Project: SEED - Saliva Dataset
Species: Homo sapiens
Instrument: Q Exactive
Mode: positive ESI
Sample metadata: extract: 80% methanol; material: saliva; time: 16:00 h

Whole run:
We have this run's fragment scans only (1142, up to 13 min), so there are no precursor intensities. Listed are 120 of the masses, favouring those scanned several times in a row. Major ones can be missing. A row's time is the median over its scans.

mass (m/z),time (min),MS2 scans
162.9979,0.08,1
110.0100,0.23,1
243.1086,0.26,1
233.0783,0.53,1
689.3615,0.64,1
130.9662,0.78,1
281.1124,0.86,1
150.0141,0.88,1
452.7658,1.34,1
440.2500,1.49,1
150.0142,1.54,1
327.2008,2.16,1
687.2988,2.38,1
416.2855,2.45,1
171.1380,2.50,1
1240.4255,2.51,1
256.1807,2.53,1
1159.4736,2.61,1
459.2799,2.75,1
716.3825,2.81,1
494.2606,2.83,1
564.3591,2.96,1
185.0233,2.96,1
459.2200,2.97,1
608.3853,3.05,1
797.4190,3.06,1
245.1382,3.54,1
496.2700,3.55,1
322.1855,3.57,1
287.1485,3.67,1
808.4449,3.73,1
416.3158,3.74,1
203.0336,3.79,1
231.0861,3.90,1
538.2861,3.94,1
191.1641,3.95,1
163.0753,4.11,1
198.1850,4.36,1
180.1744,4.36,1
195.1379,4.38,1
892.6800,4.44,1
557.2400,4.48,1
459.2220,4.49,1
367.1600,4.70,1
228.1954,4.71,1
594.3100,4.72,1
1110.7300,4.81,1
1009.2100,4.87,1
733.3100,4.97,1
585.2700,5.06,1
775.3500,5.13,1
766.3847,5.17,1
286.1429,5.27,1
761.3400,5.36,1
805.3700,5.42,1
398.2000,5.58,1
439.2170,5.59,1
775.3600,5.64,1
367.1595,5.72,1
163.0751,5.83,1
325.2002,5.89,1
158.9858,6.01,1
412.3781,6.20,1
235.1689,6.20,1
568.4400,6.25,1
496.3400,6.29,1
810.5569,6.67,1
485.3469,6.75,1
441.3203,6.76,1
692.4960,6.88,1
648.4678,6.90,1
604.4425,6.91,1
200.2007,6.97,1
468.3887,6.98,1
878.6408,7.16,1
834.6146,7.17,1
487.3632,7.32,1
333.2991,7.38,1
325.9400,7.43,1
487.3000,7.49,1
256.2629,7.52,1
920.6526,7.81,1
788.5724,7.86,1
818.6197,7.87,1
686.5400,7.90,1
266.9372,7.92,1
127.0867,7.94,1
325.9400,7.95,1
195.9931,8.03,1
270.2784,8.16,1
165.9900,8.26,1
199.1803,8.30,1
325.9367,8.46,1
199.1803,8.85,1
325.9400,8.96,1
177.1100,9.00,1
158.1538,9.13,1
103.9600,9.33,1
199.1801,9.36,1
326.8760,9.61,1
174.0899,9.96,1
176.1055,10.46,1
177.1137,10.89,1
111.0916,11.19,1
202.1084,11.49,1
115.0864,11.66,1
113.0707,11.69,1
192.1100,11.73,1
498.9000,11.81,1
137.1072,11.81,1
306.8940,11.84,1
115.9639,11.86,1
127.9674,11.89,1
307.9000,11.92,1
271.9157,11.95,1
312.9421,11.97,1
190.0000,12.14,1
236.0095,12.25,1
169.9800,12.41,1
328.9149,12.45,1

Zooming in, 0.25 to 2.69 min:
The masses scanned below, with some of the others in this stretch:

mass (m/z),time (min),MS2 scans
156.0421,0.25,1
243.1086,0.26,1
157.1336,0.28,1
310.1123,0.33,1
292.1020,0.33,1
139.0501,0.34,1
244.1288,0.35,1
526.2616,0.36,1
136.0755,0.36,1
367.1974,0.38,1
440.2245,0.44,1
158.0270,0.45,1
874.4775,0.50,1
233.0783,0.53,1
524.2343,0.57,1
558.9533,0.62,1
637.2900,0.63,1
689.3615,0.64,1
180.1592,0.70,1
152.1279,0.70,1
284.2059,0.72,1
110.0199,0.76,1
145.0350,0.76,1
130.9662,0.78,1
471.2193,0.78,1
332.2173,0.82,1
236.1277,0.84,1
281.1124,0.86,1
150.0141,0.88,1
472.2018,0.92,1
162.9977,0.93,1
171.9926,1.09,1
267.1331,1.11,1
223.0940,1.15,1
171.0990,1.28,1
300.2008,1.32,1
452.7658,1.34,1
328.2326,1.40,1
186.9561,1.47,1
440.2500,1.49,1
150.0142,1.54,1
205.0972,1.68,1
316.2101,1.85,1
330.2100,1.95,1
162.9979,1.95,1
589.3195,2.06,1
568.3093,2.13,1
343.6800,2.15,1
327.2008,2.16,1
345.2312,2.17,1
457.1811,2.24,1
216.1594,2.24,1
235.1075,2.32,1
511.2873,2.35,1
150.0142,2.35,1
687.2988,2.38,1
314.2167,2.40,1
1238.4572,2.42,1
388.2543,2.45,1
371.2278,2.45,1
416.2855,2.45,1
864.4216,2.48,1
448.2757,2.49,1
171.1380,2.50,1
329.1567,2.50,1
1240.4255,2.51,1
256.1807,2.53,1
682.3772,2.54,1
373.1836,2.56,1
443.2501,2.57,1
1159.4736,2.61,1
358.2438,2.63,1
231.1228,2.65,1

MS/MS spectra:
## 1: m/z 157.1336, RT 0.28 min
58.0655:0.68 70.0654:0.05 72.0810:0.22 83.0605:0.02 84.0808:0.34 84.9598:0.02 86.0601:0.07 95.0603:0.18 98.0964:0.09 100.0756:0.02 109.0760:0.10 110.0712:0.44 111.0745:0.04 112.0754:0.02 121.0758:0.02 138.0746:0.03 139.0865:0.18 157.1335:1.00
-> Composition C8H17N2O+; not identified further. Confidence 0.99.
Assigned peaks: 58.0655 C3H8N+; 70.0654 C4H8N+; 72.0810 C4H10N+; 84.0808 C5H10N+; 86.0601 C4H8NO+; 95.0603 C5H7N2+; 98.0964 C6H12N+; 109.0760 C6H9N2+; 157.1335 C8H17N2O+ (precursor)

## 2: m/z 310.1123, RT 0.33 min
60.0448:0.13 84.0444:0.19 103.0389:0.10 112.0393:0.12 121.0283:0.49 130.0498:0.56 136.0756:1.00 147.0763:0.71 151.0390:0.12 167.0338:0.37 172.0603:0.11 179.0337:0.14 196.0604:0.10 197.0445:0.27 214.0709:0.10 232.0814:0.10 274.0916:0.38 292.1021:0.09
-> Likely formula C11H19NO9 ([M+H]+, ion C11H20NO9+). Confidence 0.95.
Chance of each structure for C11H19NO9 [M+H]+: N-acetylneuraminate, CC(=O)NC1C(O)CC(O)(C(=O)O)OC1C(O)C(O)CO 0.22; Aceneuramic acid, CC(=O)NC(C(O)CC(=O)C(=O)O)C(O)C(O)C(O)CO 0.15; CC(=O)NC(C(O)C(O)CO)C1OC(O)(C(=O)O)CC1O 0.07; CC(=O)NC1C(O)CC(O)(C(=O)O)OC(C(O)CO)C1O 0.06; 3-acetamido-4,6,7,8,9-pentahydroxy-2-oxononanoic acid, CC(=O)NC(C(=O)C(=O)O)C(O)CC(O)C(O)C(O)CO 0.04; none of these 0.46
Assigned peaks: 60.0448 C2H6NO+; 84.0444 C4H6NO+; 103.0389 C4H7O3+; 112.0393 C5H6NO2+; 121.0283 C7H5O2+; 130.0498 C5H8NO3+; 136.0756 C8H10NO+; 151.0390 C8H7O3+; 167.0338 C8H7O4+; 172.0603 C7H10NO4+; 179.0337 C9H7O4+; 196.0604 C9H10NO4+; 197.0445 C9H9O5+; 214.0709 C9H12NO5+; 232.0814 C9H14NO6+; 274.0916 C11H16NO7+; 292.1021 C11H18NO8+

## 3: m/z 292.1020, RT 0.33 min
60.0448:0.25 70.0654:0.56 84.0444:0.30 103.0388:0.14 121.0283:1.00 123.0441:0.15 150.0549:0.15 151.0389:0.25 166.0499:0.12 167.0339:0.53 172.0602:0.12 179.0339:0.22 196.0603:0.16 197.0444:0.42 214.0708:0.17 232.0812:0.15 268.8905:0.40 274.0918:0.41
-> Appears at about the same time as scan 2, and the two masses fit one molecule, C11H19NO9, as [M+H]+ there and [M+H-H2O]+ here. That would make the ion C11H18NO8+.
Assigned peaks: 60.0448 C2H6NO+; 70.0654 C4H8N+; 84.0444 C4H6NO+; 103.0388 C4H7O3+; 121.0283 C7H5O2+; 123.0441 C7H7O2+; 150.0549 C8H8NO2+; 151.0389 C8H7O3+; 166.0499 C8H8NO3+; 167.0339 C8H7O4+; 172.0602 C7H10NO4+; 179.0339 C9H7O4+; 196.0603 C9H10NO4+; 197.0444 C9H9O5+; 214.0708 C9H12NO5+; 232.0812 C9H14NO6+; 274.0918 C11H16NO7+

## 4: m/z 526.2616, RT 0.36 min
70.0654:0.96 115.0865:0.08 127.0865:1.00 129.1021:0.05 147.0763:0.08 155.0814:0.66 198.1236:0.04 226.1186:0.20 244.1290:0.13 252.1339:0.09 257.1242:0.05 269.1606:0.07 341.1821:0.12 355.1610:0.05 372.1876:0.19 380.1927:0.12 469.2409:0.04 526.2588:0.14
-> Likely formula C22H35N7O8 ([M+H]+, ion C22H36N7O8+). Confidence 0.96. Class: Polypeptides.
Chance of each structure for C22H35N7O8 [M+H]+: NCC(=O)N1CCCC1C(=O)N1CCCC1C(=O)NC(CCC(N)=O)C(=O)NC(CCC(N)=O)C(=O)O (in silico) 0.22; none of these 0.78
Assigned peaks: 70.0654 C4H8N+; 115.0865 C5H11N2O+; 127.0865 C6H11N2O+; 129.1021 C6H13N2O+; 147.0763 C5H11N2O3+; 155.0814 C7H11N2O2+; 198.1236 C9H16N3O2+; 226.1186 C10H16N3O3+; 252.1339 C12H18N3O3+; 341.1821 C15H25N4O5+; 355.1610 C15H23N4O6+; 372.1876 C15H26N5O6+; 380.1927 C17H26N5O5+; 526.2588 C22H36N7O8+ (precursor)

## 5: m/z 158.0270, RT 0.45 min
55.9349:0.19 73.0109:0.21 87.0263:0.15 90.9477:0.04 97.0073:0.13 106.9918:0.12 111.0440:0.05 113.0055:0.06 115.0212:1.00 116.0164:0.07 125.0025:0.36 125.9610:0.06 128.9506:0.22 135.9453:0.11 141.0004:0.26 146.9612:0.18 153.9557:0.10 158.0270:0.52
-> Composition C6H8NO2S+; not identified further. Confidence 0.93.
Assigned peaks: 73.0109 C3H5S+; 87.0263 C4H7S+; 111.0440 C6H7O2+; 113.0055 C5H5OS+; 115.0212 C5H7OS+; 116.0164 C4H6NOS+; 141.0004 C6H5O2S+; 158.0270 C6H8NO2S+ (precursor)

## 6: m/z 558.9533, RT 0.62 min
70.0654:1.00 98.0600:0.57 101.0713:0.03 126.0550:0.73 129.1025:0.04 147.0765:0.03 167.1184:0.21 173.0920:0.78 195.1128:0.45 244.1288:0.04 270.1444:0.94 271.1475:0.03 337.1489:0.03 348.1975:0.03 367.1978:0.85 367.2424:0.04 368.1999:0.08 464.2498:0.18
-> Low-mass fragments fit 167.1184 C9H15N2O+, 70.0654 C4H8N+. No confident formula. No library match.

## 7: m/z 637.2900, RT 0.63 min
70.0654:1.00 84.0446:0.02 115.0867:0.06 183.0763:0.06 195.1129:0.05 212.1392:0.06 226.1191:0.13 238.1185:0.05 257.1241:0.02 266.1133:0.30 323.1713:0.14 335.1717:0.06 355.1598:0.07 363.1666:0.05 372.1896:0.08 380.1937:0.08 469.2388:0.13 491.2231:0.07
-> Likely formula C27H40N8O10 ([M+H]+, ion C27H41N8O10+). Confidence 1.00. Class: Polypeptides.
Chance of each structure for C27H40N8O10 [M+H]+: NC(=O)CCC(NC(=O)C(CCC(N)=O)NC(=O)C1CCCN1C(=O)C1CCCN1C(=O)CNC(=O)C1CCC(=O)N1)C(=O)O (in silico) 0.16; none of these 0.84
Assigned peaks: 70.0654 C4H8N+; 115.0867 C5H11N2O+; 183.0763 C8H11N2O3+; 195.1129 C10H15N2O2+; 212.1392 C10H18N3O2+; 226.1191 C10H16N3O3+; 238.1185 C11H16N3O3+

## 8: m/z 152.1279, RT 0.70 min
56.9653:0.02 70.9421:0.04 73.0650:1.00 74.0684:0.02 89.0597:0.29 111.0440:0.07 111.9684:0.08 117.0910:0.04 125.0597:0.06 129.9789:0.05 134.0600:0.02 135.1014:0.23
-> Likely formula C6H14O3 ([M+NH4]+, ion C6H18NO3+). Confidence 0.98.
Chance of each structure for C6H14O3 [M+NH4]+: 2-(2-Ethoxyethoxy)ethanol, CCOCCOCCO 0.32; none of these 0.68
Assigned peaks: 73.0650 C4H9O+; 89.0597 C4H9O2+; 117.0910 C6H13O2+; 135.1014 C6H15O3+

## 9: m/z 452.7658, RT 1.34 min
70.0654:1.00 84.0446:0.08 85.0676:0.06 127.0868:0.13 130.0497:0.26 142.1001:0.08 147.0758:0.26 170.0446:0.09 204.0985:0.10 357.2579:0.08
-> Low-mass fragments fit 147.0758 C5H11N2O3+, 130.0497 C5H8NO3+, 127.0868 C6H11N2O+, 84.0446 C4H6NO+, 70.0654 C4H8N+. No confident formula. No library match.

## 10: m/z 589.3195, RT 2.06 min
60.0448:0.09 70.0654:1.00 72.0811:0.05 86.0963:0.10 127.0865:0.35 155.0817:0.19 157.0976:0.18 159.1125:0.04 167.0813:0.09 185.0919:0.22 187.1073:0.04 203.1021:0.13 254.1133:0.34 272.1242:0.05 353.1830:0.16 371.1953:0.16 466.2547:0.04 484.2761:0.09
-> Likely formula C25H44N6O10 ([M+H]+, ion C25H45N6O10+). Confidence 0.90. Class: Polypeptides. A better scan would help confirm this.
Assigned peaks: 60.0448 C2H6NO+; 70.0654 C4H8N+; 72.0811 C4H10N+; 86.0963 C5H12N+; 127.0865 C6H11N2O+; 155.0817 C7H11N2O2+; 157.0976 C7H13N2O2+; 159.1125 C7H15N2O2+; 167.0813 C8H11N2O2+; 185.0919 C8H13N2O3+; 203.1021 C8H15N2O4+; 254.1133 C11H16N3O4+; 272.1242 C11H18N3O5+; 353.1830 C16H25N4O5+; 371.1953 C18H29NO7+•; 484.2761 C22H38N5O7+

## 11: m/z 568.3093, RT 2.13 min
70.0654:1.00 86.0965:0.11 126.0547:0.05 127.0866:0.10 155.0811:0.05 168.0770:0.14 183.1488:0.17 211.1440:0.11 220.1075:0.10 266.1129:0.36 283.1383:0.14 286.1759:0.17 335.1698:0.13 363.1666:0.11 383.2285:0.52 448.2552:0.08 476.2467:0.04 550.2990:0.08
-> Likely formula C25H41N7O8 ([M+H]+, ion C25H42N7O8+). Confidence 0.94. Class: Polypeptides.
Assigned peaks: 70.0654 C4H8N+; 86.0965 C5H12N+; 126.0547 C6H8NO2+; 127.0866 C6H11N2O+; 155.0811 C7H11N2O2+; 168.0770 C7H10N3O2+; 183.1488 C10H19N2O+; 211.1440 C11H19N2O2+; 220.1075 C11H14N3O2+; 266.1129 C12H16N3O4+; 363.1666 C17H23N4O5+; 383.2285 C18H31N4O5+; 448.2552 C22H34N5O5+; 476.2467 C18H34N7O8+; 550.2990 C25H40N7O7+

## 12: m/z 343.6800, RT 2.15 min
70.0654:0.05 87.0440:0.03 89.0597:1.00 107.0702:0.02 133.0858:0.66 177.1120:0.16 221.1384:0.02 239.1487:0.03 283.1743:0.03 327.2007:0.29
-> Low-mass fragments fit 89.0597 C4H9O2+, 70.0654 C4H8N+. No confident formula. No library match.

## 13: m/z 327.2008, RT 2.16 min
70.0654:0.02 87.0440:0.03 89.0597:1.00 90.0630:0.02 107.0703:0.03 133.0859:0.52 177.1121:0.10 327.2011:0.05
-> [M+H]+ of C14H30O8: heptaethylene glycol, OCCOCCOCCOCCOCCOCCOCCO. Confidence 0.98. Class: Organooxygen compounds.
Chance of each structure for C14H30O8 [M+H]+: heptaethylene glycol, OCCOCCOCCOCCOCCOCCOCCO 0.98; none of these 0.02
Assigned peaks: 89.0597 C4H9O2+ (piece *CCOCCO); 133.0859 C6H13O3+ (piece *CCOCCOCCO); 177.1121 C8H17O4+ (piece *CCOCCOCCOCCO); 327.2011 C14H31O8+ (precursor)

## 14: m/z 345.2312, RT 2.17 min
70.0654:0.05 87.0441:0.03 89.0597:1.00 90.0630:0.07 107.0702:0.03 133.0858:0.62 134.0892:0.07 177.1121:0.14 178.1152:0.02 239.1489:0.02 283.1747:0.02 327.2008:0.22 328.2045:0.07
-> [M+NH4]+ of C14H30O8, probably heptaethylene glycol, OCCOCCOCCOCCOCCOCCOCCO. Confidence 0.88. Class: Organooxygen compounds. What was isolated is the M+1 isotope of that ion.

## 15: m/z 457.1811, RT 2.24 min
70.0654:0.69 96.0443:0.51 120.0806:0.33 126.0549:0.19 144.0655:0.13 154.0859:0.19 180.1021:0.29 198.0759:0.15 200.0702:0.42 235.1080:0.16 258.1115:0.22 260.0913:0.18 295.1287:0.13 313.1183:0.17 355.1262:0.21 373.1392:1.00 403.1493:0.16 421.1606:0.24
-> Likely formula C20H28N2O10 ([M+H]+, ion C20H29N2O10+). Confidence 0.92. Class: Carboxylic acids and derivatives.
Chance of each structure for C20H28N2O10 [M+H]+: COC(=O)C(Cc1ccccc1)NC(=O)C(CC(=O)O)NCC(=O)C(O)C(O)C(O)CO (in silico) 0.17; COC(=O)C(Cc1ccccc1)NC(=O)C(N)CC(=O)OC(C=O)C(O)C(O)C(O)CO 0.05; COC(=O)C(Cc1ccccc1)NC(=O)C(N)CC(=O)OCC(=O)C(O)C(O)C(O)CO 0.03; none of these 0.75
Assigned peaks: 70.0654 C4H8N+; 96.0443 C5H6NO+; 120.0806 C8H10N+; 126.0549 C6H8NO2+; 144.0655 C6H10NO3+; 154.0859 C8H12NO2+; 180.1021 C10H14NO2+; 198.0759 C9H12NO4+; 200.0702 C12H10NO2+; 235.1080 C12H15N2O3+; 258.1115 C15H16NO3+; 260.0913 C14H14NO4+; 295.1287 C14H19N2O5+; 313.1183 C17H17N2O4+; 355.1262 C16H21NO8+•; 373.1392 C19H21N2O6+; 403.1493 C20H23N2O7+; 421.1606 C20H25N2O8+

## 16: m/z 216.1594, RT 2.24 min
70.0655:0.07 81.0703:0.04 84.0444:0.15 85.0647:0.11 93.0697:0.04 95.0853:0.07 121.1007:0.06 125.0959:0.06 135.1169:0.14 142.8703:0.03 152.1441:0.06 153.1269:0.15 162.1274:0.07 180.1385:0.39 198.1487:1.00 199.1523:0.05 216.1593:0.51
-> Likely formula C11H21NO3 ([M+H]+, ion C11H22NO3+). Confidence 0.92.
Assigned peaks: 70.0655 C4H8N+; 81.0703 C6H9+; 84.0444 C4H6NO+; 85.0647 C5H9O+; 95.0853 C7H11+; 121.1007 C9H13+; 125.0959 C8H13O+; 135.1169 C10H15+; 152.1441 C10H18N+; 153.1269 C10H17O+; 162.1274 C11H16N+; 180.1385 C11H18NO+; 198.1487 C11H20NO2+; 216.1593 C11H22NO3+ (precursor)

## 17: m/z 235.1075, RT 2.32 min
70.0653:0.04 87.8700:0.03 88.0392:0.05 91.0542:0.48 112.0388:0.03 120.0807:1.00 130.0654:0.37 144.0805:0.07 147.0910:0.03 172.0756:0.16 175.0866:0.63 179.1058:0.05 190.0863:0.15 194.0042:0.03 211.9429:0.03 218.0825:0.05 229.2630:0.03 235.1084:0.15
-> Composition C12H15N2O3+; not identified further. Confidence 0.99. Class: Carboxylic acids and derivatives.
Assigned peaks: 88.0392 C3H6NO2+; 91.0542 C7H7+; 120.0807 C8H10N+; 130.0654 C9H8N+; 144.0805 C10H10N+; 172.0756 C11H10NO+; 175.0866 C10H11N2O+; 179.1058 C11H15O2+; 190.0863 C11H12NO2+; 218.0825 C12H12NO3+; 235.1084 C12H15N2O3+ (precursor)

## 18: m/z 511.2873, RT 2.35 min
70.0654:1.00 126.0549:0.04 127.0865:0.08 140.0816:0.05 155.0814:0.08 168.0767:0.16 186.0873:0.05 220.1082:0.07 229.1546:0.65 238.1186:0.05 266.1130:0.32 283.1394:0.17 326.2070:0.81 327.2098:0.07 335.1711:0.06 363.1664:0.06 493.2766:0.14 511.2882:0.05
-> Likely formula C23H38N6O7 ([M+H]+, ion C23H39N6O7+). Confidence 1.00. Class: Polypeptides.
Assigned peaks: 70.0654 C4H8N+; 126.0549 C6H8NO2+; 127.0865 C6H11N2O+; 140.0816 C6H10N3O+; 155.0814 C7H11N2O2+; 168.0767 C7H10N3O2+; 186.0873 C7H12N3O3+; 220.1082 C11H14N3O2+; 229.1546 C11H21N2O3+; 238.1186 C11H16N3O3+; 266.1130 C12H16N3O4+; 283.1394 C12H19N4O4+; 326.2070 C16H28N3O4+; 335.1711 C16H23N4O4+; 363.1664 C17H23N4O5+; 493.2766 C23H37N6O6+; 511.2882 C23H39N6O7+ (precursor)

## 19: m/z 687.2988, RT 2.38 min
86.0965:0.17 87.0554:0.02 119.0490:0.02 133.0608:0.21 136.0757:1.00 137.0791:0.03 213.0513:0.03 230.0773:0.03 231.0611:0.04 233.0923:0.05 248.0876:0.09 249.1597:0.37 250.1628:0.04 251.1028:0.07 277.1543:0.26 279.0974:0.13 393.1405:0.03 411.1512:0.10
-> Likely formula C32H42N6O11 ([M+H]+, ion C32H43N6O11+). A better scan would help confirm this. Confidence 0.88.
Assigned peaks: 86.0965 C5H12N+; 133.0608 C4H9N2O3+; 136.0757 C8H10NO+; 233.0923 C12H13N2O3+; 248.0876 C8H14N3O6+; 249.1597 C14H21N2O2+; 277.1543 C15H21N2O3+; 411.1512 C17H23N4O8+

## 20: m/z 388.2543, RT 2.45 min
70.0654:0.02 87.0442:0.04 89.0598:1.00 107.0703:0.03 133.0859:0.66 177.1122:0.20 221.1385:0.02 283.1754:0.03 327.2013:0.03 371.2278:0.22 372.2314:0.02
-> [M+NH4]+ of C16H34O9: Octaethylene glycol, OCCOCCOCCOCCOCCOCCOCCOCCO. Confidence 0.91. Class: Organooxygen compounds.
Chance of each structure for C16H34O9 [M+NH4]+: Octaethylene glycol, OCCOCCOCCOCCOCCOCCOCCOCCO 0.91; none of these 0.09
Assigned peaks: 89.0598 C4H9O2+ (piece *CCOCCO); 133.0859 C6H13O3+ (piece *CCOCCOCCO); 177.1122 C8H17O4+ (piece *CCOCCOCCOCCO); 371.2278 C16H35O9+

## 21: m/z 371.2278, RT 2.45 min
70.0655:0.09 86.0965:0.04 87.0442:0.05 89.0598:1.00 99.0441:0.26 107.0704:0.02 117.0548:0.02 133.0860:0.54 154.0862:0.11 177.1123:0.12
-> Appears at about the same time as scan 20, and together they fit one molecule, C16H34O9, as [M+NH4]+ there and [M+H]+ here. [M+H]+ of C16H34O9, probably Octaethylene glycol, OCCOCCOCCOCCOCCOCCOCCOCCO. Confidence 0.88. Class: Organooxygen compounds.
Chance of each structure for C16H34O9 [M+H]+: Octaethylene glycol, OCCOCCOCCOCCOCCOCCOCCOCCO 0.88; none of these 0.12
Assigned peaks: 87.0442 C4H7O2+; 89.0598 C4H9O2+ (piece *CCOCCO); 99.0441 C5H7O2+; 133.0860 C6H13O3+ (piece *CCOCCOCCO); 177.1123 C8H17O4+ (piece *CCOCCOCCOCCO)

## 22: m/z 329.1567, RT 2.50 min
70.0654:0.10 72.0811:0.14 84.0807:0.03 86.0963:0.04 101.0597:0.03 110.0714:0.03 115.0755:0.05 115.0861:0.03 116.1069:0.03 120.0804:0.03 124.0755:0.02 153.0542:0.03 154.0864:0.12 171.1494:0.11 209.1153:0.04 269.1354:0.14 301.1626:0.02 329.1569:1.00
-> Losses from the precursor: CO to 301.1626, C2H4O2 to 269.1354. Low-mass fragments fit 120.0804 C8H10N+, 115.0861 C5H11N2O+, 86.0963 C5H12N+, 84.0807 C5H10N+, 72.0811 C4H10N+, 70.0654 C4H8N+. Tentative formulas, best first: C12H21N6O5+ 0.11. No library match.

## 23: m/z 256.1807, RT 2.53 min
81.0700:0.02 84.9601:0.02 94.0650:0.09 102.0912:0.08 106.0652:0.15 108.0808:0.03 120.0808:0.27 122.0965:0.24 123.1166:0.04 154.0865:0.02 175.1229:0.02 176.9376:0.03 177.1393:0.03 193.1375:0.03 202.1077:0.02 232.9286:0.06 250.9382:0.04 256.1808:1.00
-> Composition C16H22N3+; not identified further. Confidence 0.96.
Assigned peaks: 81.0700 C6H9+; 94.0650 C6H8N+; 106.0652 C7H8N+; 108.0808 C7H10N+; 120.0808 C8H10N+; 122.0965 C8H12N+; 123.1166 C9H15+; 175.1229 C11H15N2+; 177.1393 C11H17N2+; 256.1808 C16H22N3+ (precursor)

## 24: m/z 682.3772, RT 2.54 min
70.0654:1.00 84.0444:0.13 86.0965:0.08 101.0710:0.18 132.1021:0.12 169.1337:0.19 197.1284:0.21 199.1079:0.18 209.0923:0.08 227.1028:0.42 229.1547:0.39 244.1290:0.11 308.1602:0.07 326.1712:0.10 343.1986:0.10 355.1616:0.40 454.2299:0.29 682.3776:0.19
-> Likely formula C31H51N7O10 ([M+H]+, ion C31H52N7O10+). Confidence 0.93. Class: Carboxylic acids and derivatives.
Assigned peaks: 70.0654 C4H8N+; 84.0444 C4H6NO+; 86.0965 C5H12N+; 101.0710 C4H9N2O+; 132.1021 C6H14NO2+; 169.1337 C9H17N2O+; 197.1284 C10H17N2O2+; 199.1079 C9H15N2O3+; 209.0923 C10H13N2O3+; 229.1547 C11H21N2O3+; 343.1986 C15H27N4O5+; 454.2299 C20H32N5O7+; 682.3776 C31H52N7O10+ (precursor)

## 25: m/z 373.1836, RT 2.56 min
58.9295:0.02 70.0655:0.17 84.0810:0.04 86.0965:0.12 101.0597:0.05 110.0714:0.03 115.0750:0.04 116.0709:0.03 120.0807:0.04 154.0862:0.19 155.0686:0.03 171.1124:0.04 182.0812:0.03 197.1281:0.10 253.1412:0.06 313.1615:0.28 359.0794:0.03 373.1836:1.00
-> Losses from the precursor: C2H4O2 to 313.1615. Low-mass fragments fit 120.0807 C8H10N+, 116.0709 C5H10NO2+, 86.0965 C5H12N+, 84.0810 C5H10N+, 70.0655 C4H8N+. No confident formula. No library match.

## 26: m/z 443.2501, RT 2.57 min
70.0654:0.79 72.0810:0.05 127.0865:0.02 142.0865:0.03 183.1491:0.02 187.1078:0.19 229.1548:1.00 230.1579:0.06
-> Likely formula C20H34N4O7 ([M+H]+, ion C20H35N4O7+). Confidence 1.00.
Chance of each structure for C20H34N4O7 [M+H]+: CC(C)CC(NC(=O)C1CCCN1C(=O)C(NC(=O)C(N)CC(=O)O)C(C)C)C(=O)O (in silico) 0.07; CCC(C)C(NC(=O)C1CCCN1C(=O)C(NC(=O)C(N)CC(=O)O)C(C)C)C(=O)O (in silico) 0.04; none of these 0.89
Assigned peaks: 70.0654 C4H8N+; 72.0810 C4H10N+; 187.1078 C8H15N2O3+; 229.1548 C11H21N2O3+

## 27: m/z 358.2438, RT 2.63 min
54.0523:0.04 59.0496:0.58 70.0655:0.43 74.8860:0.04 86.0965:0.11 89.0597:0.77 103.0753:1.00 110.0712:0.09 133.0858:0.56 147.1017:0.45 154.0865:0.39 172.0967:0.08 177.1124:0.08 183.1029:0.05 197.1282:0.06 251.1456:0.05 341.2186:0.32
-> Composition C15H36NO8+; not identified further. Confidence 1.00. Class: Organooxygen compounds.
Assigned peaks: 59.0496 C3H7O+; 89.0597 C4H9O2+; 103.0753 C5H11O2+; 133.0858 C6H13O3+; 147.1017 C7H15O3+; 154.0865 C8H12NO2+; 172.0967 C8H14NO3+; 177.1124 C8H17O4+; 341.2186 C15H33O8+

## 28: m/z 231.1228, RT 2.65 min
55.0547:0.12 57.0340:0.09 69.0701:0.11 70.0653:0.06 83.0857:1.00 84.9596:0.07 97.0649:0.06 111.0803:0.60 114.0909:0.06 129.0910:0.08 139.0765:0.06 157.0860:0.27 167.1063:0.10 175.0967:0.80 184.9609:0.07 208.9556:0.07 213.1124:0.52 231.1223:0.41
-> Likely formula C11H18O5 ([M+H]+, ion C11H19O5+). Confidence 0.82.
Chance of each structure for C11H18O5 [M+H]+: 8-(oxiran-2-ylmethoxy)-8-oxooctanoic acid, O=C(O)CCCCCCC(=O)OCC1CO1 0.29; none of these 0.71
Assigned peaks: 55.0547 C4H7+; 57.0340 C3H5O+; 69.0701 C5H9+; 83.0857 C6H11+; 97.0649 C6H9O+; 111.0803 C7H11O+; 129.0910 C7H13O2+; 157.0860 C8H13O3+; 167.1063 C10H15O2+; 175.0967 C8H15O4+; 213.1124 C11H17O4+; 231.1223 C11H19O5+ (precursor)

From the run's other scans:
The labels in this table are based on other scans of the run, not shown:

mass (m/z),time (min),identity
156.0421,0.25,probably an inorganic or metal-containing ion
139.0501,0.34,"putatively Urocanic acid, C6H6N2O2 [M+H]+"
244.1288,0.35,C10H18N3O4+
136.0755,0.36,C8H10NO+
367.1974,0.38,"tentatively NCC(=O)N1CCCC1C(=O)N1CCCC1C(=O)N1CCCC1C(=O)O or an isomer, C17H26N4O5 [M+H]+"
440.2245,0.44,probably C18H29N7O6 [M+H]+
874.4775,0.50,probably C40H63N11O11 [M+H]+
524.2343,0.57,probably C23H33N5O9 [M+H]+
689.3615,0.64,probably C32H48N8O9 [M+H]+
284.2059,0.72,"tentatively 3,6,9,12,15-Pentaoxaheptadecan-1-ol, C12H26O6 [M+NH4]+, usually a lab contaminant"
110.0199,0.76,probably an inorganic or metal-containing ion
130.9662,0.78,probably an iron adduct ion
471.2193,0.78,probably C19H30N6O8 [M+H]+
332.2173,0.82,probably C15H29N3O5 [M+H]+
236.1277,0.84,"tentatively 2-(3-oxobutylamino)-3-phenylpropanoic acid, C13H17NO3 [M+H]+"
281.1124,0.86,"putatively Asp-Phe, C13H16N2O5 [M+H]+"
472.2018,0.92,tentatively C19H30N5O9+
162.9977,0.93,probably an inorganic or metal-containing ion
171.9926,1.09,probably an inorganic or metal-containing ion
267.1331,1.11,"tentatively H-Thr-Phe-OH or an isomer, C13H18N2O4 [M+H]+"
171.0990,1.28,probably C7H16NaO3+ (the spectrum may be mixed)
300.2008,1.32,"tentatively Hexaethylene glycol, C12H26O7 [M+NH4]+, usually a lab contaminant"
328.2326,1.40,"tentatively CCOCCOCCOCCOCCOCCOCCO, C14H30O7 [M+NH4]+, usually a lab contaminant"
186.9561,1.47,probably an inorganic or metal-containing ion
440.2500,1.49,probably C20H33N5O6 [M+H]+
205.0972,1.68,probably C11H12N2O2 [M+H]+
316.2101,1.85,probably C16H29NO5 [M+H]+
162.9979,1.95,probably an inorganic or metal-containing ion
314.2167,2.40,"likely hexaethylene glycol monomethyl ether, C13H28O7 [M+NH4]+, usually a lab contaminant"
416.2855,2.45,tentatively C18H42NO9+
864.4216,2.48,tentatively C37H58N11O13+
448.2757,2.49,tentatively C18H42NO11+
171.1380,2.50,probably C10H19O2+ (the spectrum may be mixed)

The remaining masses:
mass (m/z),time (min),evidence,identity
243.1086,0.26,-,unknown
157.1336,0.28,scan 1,C8H17N2O+
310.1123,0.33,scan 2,probably C11H19NO9 [M+H]+
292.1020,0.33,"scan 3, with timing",probably [M+H-H2O]+ of the molecule that gives 310.1123 (C11H19NO9)
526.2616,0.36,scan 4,probably C22H35N7O8 [M+H]+
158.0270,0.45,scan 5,C6H8NO2S+
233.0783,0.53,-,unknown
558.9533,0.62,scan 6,unknown
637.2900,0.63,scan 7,probably C27H40N8O10 [M+H]+
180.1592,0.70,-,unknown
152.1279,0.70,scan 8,probably C6H14O3 [M+NH4]+
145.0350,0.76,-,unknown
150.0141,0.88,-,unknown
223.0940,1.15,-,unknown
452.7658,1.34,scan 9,unknown
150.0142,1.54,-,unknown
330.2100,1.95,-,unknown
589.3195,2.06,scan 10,probably C25H44N6O10 [M+H]+
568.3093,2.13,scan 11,probably C25H41N7O8 [M+H]+
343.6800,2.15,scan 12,unknown
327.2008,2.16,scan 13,"heptaethylene glycol, C14H30O8 [M+H]+, usually a lab contaminant"
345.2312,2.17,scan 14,perhaps an isotope peak of C14H34NO8+
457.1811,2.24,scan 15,probably C20H28N2O10 [M+H]+
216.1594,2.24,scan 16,probably C11H21NO3 [M+H]+
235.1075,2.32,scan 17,C12H15N2O3+
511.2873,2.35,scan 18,probably C23H38N6O7 [M+H]+
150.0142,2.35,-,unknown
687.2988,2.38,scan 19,probably C32H42N6O11 [M+H]+
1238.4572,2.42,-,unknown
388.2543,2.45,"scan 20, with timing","probably [M+NH4]+ of the molecule that gives 371.2278 (likely Octaethylene glycol), usually a lab contaminant"
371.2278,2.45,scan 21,"likely Octaethylene glycol, C16H34O9 [M+H]+, usually a lab contaminant"
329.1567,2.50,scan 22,unknown
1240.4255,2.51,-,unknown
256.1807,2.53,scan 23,C16H22N3+
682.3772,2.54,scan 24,probably C31H51N7O10 [M+H]+
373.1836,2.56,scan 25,unknown
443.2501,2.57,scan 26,probably C20H34N4O7 [M+H]+
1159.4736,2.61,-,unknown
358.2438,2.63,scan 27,C15H36NO8+
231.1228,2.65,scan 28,probably C11H18O5 [M+H]+

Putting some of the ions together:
- At 0.33 min, 2 masses probably come from one molecule, C11H19NO9: 310.1123 [M+H]+ and 292.1020 [M+H-H2O]+.
- At 2.45 min, 2 masses probably come from one molecule, likely Octaethylene glycol (C16H34O9), usually a lab contaminant: 371.2278 [M+H]+ and 388.2543 [M+NH4]+.